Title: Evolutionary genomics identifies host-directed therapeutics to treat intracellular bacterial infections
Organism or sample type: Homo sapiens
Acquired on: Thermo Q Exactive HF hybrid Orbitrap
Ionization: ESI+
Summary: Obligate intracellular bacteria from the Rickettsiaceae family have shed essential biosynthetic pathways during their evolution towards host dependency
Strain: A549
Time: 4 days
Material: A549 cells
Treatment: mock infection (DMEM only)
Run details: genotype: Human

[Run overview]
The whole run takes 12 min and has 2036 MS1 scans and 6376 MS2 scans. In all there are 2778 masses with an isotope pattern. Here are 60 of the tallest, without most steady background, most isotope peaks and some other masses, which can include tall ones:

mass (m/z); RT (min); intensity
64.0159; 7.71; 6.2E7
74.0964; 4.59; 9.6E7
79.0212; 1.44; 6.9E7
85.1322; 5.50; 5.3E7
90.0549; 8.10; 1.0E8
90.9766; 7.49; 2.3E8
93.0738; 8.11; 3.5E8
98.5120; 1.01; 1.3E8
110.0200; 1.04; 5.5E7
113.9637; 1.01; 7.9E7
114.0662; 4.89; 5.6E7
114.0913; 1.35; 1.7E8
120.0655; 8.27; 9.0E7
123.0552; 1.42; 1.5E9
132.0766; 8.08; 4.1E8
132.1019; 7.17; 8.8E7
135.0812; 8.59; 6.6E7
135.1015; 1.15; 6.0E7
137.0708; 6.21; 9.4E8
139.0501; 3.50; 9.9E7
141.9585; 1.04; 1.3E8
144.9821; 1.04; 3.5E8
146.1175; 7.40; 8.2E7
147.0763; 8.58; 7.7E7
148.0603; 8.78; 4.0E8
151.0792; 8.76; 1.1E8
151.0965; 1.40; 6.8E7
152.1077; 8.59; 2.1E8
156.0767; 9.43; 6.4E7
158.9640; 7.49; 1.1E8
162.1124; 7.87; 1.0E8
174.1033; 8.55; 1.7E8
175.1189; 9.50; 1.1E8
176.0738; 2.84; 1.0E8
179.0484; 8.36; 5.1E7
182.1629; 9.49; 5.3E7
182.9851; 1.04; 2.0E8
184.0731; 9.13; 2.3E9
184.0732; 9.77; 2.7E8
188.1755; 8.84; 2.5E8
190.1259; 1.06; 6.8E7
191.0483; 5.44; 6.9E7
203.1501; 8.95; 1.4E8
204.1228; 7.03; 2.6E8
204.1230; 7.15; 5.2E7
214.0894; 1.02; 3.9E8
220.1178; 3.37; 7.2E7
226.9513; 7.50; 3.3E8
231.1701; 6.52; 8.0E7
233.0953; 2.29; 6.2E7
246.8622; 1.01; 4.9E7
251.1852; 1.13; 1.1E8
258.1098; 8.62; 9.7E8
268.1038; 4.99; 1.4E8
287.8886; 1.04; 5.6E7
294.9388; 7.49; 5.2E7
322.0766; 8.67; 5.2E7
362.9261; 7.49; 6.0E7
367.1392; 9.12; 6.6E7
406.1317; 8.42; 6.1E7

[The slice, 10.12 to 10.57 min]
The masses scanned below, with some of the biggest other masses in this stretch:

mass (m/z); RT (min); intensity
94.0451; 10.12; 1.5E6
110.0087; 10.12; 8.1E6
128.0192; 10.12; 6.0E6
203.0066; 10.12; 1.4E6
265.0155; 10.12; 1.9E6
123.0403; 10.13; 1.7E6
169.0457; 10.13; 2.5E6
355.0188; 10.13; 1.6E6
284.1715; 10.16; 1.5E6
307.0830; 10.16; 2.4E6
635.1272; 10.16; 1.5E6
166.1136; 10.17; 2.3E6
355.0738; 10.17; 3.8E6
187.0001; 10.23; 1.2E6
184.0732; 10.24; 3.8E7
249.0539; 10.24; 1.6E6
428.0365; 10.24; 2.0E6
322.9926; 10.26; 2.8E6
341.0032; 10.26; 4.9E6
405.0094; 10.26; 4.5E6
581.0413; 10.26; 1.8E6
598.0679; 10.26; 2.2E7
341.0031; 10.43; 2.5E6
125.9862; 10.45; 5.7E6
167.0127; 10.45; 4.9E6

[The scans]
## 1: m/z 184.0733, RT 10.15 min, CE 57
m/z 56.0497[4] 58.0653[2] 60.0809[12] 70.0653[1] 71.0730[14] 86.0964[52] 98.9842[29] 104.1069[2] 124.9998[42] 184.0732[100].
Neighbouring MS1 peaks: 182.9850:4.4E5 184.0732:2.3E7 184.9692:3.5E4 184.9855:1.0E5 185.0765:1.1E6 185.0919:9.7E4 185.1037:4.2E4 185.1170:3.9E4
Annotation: The ion is C5H15NO4P+.
Peak formulas, by exact mass:
- m/z 56.0497 C3H6N+
- m/z 58.0653 C3H8N+ (C2H7O4P lost)
- m/z 60.0809 C3H10N+ (C2H5O4P lost)
- m/z 86.0964 C5H12N+ (H3PO4 lost)
- m/z 98.9842 H4O4P+ (C5H11N lost)
- m/z 104.1069 C5H14NO+ (HPO3 lost)
- m/z 124.9998 C2H6O4P+ (C3H9N lost)
- m/z 184.0732 C5H15NO4P+ (precursor)

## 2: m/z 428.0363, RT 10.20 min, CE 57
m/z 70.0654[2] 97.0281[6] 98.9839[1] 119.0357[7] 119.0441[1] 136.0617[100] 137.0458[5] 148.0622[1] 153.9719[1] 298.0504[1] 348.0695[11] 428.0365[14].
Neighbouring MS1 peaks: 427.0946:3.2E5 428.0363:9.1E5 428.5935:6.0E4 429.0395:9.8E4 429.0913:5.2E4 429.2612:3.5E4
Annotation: [M+H]+, C10H15N5O10P2, C1(COP(=O)(O)OP(=O)(O)O)OC(n2cnc3c(N)ncnc32)C(O)C1O, Adenosine 5'-diphosphate [level 2] Alternative with the same formula: Adenosine 3',5'-diphosphate (Nc1ncnc2c1ncn2C1OC(COP(=O)(O)O)C(OP(=O)(O)O)C1O).
Peak formulas, by exact mass:
- m/z 97.0281 C5H5O2+
- m/z 98.9839 H4O4P+
- m/z 119.0357 C5H3N4+
- m/z 136.0617 C5H6N5+
- m/z 137.0458 C5H5N4O+
- m/z 148.0622 C6H6N5+
- m/z 428.0365 C10H16N5O10P2+ (precursor)

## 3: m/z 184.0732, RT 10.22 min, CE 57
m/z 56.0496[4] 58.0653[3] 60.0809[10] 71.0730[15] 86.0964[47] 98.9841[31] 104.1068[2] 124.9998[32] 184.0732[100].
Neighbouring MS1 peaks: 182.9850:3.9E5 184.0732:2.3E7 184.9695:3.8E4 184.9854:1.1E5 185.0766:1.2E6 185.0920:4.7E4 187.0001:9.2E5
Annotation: The ion is C5H15NO4P+.
Peak formulas, by exact mass:
- m/z 56.0496 C3H6N+
- m/z 58.0653 C3H8N+ (C2H7O4P lost)
- m/z 60.0809 C3H10N+ (C2H5O4P lost)
- m/z 86.0964 C5H12N+ (H3PO4 lost)
- m/z 98.9841 H4O4P+ (C5H11N lost)
- m/z 104.1068 C5H14NO+ (HPO3 lost)
- m/z 124.9998 C2H6O4P+ (C3H9N lost)
- m/z 184.0732 C5H15NO4P+ (precursor)

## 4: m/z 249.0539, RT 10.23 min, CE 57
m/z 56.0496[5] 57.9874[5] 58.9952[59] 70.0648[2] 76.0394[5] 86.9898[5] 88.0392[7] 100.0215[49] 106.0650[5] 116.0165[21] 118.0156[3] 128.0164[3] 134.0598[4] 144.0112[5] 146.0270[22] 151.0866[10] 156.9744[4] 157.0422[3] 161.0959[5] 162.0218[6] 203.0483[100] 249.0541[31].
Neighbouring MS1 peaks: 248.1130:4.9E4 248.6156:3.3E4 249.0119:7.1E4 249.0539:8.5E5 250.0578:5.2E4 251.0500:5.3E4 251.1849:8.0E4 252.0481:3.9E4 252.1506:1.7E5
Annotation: Likely formula C8H12N2O5S ([M+H]+, ion C8H13N2O5S+). Likely class: Carboxylic acids and derivatives.
Candidates for C8H12N2O5S [M+H]+, with the chance of each:
- CC1(C(=O)O)NC(C(=O)NCC(=O)O)CS1 (in silico): 17%
- O=C(O)CNC(=O)C1CSCC(C(=O)O)N1 (in silico): 3%
- not listed: 80%
Peak formulas, by exact mass:
- m/z 56.0496 C3H6N+ (C5H7NO5S lost)
- m/z 58.9952 C2H3S+ (C6H10N2O5 lost)
- m/z 76.0394 C2H6NO2+ (C6H7NO3S lost)
- m/z 86.9898 C3H3OS+ (C5H10N2O4 lost)
- m/z 88.0392 C3H6NO2+ (C5H7NO3S lost)
- m/z 100.0215 C4H6NS+ (C4H7NO5 lost)
- m/z 106.0650 C7H8N+ (CH5NO5S lost)
- m/z 116.0165 C4H6NOS+ (C4H7NO4 lost)
- m/z 144.0112 C5H6NO2S+ (C3H7NO3 lost)
- m/z 146.0270 C5H8NO2S+ (C3H5NO3 lost)
- m/z 151.0866 C8H11N2O+ (H2O4S lost)
- m/z 162.0218 C5H8NO3S+ (C3H5NO2 lost)
- m/z 203.0483 C7H11N2O3S+ (CH2O2 lost)
- m/z 249.0541 C8H13N2O5S+ (precursor)

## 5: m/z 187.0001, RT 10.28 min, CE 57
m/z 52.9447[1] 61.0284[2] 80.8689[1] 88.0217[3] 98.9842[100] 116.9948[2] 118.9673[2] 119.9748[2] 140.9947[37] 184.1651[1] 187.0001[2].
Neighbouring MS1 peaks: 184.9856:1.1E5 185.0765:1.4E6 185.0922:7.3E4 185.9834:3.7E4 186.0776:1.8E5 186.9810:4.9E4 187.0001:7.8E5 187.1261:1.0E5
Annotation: Likely 3-phosphoglyceric acid, O=C(O)C(O)COP(=O)(O)O (C3H7O7P, [M+H]+).
Candidates for C3H7O7P [M+H]+, with the chance of each:
- 3-phosphoglyceric acid, O=C(O)C(O)COP(=O)(O)O: 72%
- 2-phosphoglyceric acid, O=C(O)C(CO)OP(=O)(O)O: 7%
- not listed: 21%
Peak formulas, by exact mass:
- m/z 98.9842 H4O4P+ (C3H4O3 lost)
- m/z 140.9947 C2H6O5P+ (CH2O2 lost)
- m/z 187.0001 C3H8O7P+ (precursor)

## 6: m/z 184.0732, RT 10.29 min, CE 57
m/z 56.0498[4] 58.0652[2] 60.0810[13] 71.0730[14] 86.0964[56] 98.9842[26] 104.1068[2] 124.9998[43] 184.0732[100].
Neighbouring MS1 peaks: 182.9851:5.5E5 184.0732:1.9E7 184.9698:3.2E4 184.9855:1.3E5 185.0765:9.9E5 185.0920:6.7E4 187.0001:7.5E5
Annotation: The ion is C5H15NO4P+.
Peak formulas, by exact mass:
- m/z 56.0498 C3H6N+
- m/z 60.0810 C3H10N+ (C2H5O4P lost)
- m/z 86.0964 C5H12N+ (H3PO4 lost)
- m/z 98.9842 H4O4P+ (C5H11N lost)
- m/z 104.1068 C5H14NO+ (HPO3 lost)
- m/z 124.9998 C2H6O4P+ (C3H9N lost)
- m/z 184.0732 C5H15NO4P+ (precursor)

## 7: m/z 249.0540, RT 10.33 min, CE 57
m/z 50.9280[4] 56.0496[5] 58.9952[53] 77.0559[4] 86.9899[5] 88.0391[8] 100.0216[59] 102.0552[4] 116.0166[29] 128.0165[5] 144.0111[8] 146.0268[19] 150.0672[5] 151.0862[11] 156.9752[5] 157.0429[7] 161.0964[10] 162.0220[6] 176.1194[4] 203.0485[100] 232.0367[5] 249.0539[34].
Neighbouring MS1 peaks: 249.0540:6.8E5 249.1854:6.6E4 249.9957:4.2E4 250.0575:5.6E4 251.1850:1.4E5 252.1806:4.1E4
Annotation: Likely formula C8H12N2O5S ([M+H]+, ion C8H13N2O5S+). Likely class: Carboxylic acids and derivatives.
Candidates for C8H12N2O5S [M+H]+, with the chance of each:
- CC1(C(=O)O)NC(C(=O)NCC(=O)O)CS1 (in silico): 17%
- O=C(O)CNC(=O)C1CSCC(C(=O)O)N1 (in silico): 3%
- not listed: 80%
Peak formulas, by exact mass:
- m/z 56.0496 C3H6N+ (C5H7NO5S lost)
- m/z 58.9952 C2H3S+ (C6H10N2O5 lost)
- m/z 86.9899 C3H3OS+ (C5H10N2O4 lost)
- m/z 88.0391 C3H6NO2+ (C5H7NO3S lost)
- m/z 100.0216 C4H6NS+ (C4H7NO5 lost)
- m/z 102.0552 C4H8NO2+ (C4H5NO3S lost)
- m/z 116.0166 C4H6NOS+ (C4H7NO4 lost)
- m/z 128.0165 C5H6NOS+ (C3H7NO4 lost)
- m/z 144.0111 C5H6NO2S+ (C3H7NO3 lost)
- m/z 146.0268 C5H8NO2S+ (C3H5NO3 lost)
- m/z 151.0862 C8H11N2O+ (H2O4S lost)
- m/z 157.0429 C6H9N2OS+ (C2H4O4 lost)
- m/z 162.0220 C5H8NO3S+ (C3H5NO2 lost)
- m/z 203.0485 C7H11N2O3S+ (CH2O2 lost)
- m/z 249.0539 C8H13N2O5S+ (precursor)

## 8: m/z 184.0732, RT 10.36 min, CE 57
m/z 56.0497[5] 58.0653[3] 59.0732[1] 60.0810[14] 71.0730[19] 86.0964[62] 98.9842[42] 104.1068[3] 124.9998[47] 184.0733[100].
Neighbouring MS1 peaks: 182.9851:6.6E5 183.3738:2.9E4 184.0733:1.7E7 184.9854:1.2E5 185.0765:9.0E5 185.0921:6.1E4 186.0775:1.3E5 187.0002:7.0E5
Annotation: The ion is C5H15NO4P+.
Peak formulas, by exact mass:
- m/z 56.0497 C3H6N+
- m/z 58.0653 C3H8N+ (C2H7O4P lost)
- m/z 60.0810 C3H10N+ (C2H5O4P lost)
- m/z 86.0964 C5H12N+ (H3PO4 lost)
- m/z 98.9842 H4O4P+ (C5H11N lost)
- m/z 104.1068 C5H14NO+ (HPO3 lost)
- m/z 124.9998 C2H6O4P+ (C3H9N lost)
- m/z 184.0733 C5H15NO4P+ (precursor)

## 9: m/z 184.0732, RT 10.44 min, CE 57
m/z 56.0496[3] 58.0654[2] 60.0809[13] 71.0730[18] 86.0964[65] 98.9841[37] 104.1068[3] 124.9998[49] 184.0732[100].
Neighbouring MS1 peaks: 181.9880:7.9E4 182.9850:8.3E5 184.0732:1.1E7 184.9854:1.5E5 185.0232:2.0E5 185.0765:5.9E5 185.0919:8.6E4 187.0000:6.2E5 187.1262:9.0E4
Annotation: The ion is C5H15NO4P+.
Peak formulas, by exact mass:
- m/z 56.0496 C3H6N+
- m/z 60.0809 C3H10N+ (C2H5O4P lost)
- m/z 86.0964 C5H12N+ (H3PO4 lost)
- m/z 98.9841 H4O4P+ (C5H11N lost)
- m/z 104.1068 C5H14NO+ (HPO3 lost)
- m/z 124.9998 C2H6O4P+ (C3H9N lost)
- m/z 184.0732 C5H15NO4P+ (precursor)

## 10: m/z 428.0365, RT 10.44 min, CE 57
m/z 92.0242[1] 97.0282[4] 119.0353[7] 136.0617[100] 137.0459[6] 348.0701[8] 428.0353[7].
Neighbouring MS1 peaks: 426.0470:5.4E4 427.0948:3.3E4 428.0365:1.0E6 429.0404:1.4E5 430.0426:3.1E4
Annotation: [M+H]+ of C10H15N5O10P2; best candidate, uncertain: Adenosine 5'-diphosphate, Nc1ncnc2c1ncn2C1OC(COP(=O)(O)OP(=O)(O)O)C(O)C1O. Likely class: Purine nucleotides.
Candidates for C10H15N5O10P2 [M+H]+, with the chance of each:
- Adenosine 5'-diphosphate, Nc1ncnc2c1ncn2C1OC(COP(=O)(O)OP(=O)(O)O)C(O)C1O: 69%
- Adenosine 3',5'-diphosphate, Nc1ncnc2c1ncn2C1OC(COP(=O)(O)O)C(OP(=O)(O)O)C1O: 5%
- not listed: 26%
Peak formulas, by exact mass:
- m/z 97.0282 C5H5O2+
- m/z 119.0353 C5H3N4+
- m/z 136.0617 C5H6N5+
- m/z 137.0459 C5H5N4O+
- m/z 348.0701 C10H15N5O7P+ (HPO3 lost)
- m/z 428.0353 C10H16N5O10P2+ (precursor)

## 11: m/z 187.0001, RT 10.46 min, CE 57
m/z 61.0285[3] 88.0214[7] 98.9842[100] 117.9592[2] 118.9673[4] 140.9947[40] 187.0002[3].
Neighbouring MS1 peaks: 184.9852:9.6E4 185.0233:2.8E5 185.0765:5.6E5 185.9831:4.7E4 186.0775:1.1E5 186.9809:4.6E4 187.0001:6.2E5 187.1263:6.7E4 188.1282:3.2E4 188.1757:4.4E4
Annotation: Likely 3-phosphoglyceric acid, O=C(O)C(O)COP(=O)(O)O (C3H7O7P, [M+H]+).
Candidates for C3H7O7P [M+H]+, with the chance of each:
- 3-phosphoglyceric acid, O=C(O)C(O)COP(=O)(O)O: 72%
- 2-phosphoglyceric acid, O=C(O)C(CO)OP(=O)(O)O: 7%
- not listed: 21%
Peak formulas, by exact mass:
- m/z 98.9842 H4O4P+ (C3H4O3 lost)
- m/z 140.9947 C2H6O5P+ (CH2O2 lost)
- m/z 187.0002 C3H8O7P+ (precursor)

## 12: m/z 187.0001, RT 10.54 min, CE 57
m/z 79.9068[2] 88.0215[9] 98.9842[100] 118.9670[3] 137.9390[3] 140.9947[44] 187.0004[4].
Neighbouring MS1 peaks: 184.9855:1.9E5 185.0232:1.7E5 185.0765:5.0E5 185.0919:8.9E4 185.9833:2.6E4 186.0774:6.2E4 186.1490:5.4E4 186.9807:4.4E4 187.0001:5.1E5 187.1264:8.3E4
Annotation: Likely 3-phosphoglyceric acid, O=C(O)C(O)COP(=O)(O)O (C3H7O7P, [M+H]+).
Candidates for C3H7O7P [M+H]+, with the chance of each:
- 3-phosphoglyceric acid, O=C(O)C(O)COP(=O)(O)O: 72%
- 2-phosphoglyceric acid, O=C(O)C(CO)OP(=O)(O)O: 7%
- not listed: 21%
Peak formulas, by exact mass:
- m/z 98.9842 H4O4P+ (C3H4O3 lost)
- m/z 140.9947 C2H6O5P+ (CH2O2 lost)
- m/z 187.0004 C3H8O7P+ (precursor)

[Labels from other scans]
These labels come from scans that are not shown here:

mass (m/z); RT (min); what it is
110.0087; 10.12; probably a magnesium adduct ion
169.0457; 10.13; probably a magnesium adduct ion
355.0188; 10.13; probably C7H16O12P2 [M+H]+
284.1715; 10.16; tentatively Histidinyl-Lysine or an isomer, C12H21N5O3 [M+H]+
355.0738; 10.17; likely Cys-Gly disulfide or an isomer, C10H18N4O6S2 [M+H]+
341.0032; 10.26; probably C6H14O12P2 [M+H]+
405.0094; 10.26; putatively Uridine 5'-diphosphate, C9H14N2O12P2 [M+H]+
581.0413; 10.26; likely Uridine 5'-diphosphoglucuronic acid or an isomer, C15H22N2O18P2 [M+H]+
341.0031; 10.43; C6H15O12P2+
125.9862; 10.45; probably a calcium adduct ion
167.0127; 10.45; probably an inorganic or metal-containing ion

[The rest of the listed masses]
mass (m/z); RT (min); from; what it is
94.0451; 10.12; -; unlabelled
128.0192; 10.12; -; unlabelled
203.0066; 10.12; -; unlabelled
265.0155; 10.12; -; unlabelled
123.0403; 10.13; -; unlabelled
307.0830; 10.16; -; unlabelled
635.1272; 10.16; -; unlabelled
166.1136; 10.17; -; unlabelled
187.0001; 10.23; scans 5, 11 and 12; likely 3-phosphoglyceric acid, C3H7O7P [M+H]+
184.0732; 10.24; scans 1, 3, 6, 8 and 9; C5H15NO4P+
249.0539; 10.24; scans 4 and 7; probably C8H12N2O5S [M+H]+
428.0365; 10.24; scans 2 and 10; putatively Adenosine 5'-diphosphate or an isomer, C10H15N5O10P2 [M+H]+
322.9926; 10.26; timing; probably [M+H-H2O]+ of the molecule that gives 341.0032 (C6H14O12P2)
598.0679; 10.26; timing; probably [M+NH4]+ of the molecule that gives 581.0413 (likely Uridine 5'-diphosphoglucuronic acid or an isomer)

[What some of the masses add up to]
- At 10.26 min, 2 masses probably come from one molecule, C6H14O12P2: 341.0032 [M+H]+ and 322.9926 [M+H-H2O]+.
- At 10.26 min, 2 masses probably come from one molecule, likely Uridine 5'-diphosphoglucuronic acid or an isomer (C15H22N2O18P2): 581.0413 [M+H]+ and 598.0679 [M+NH4]+.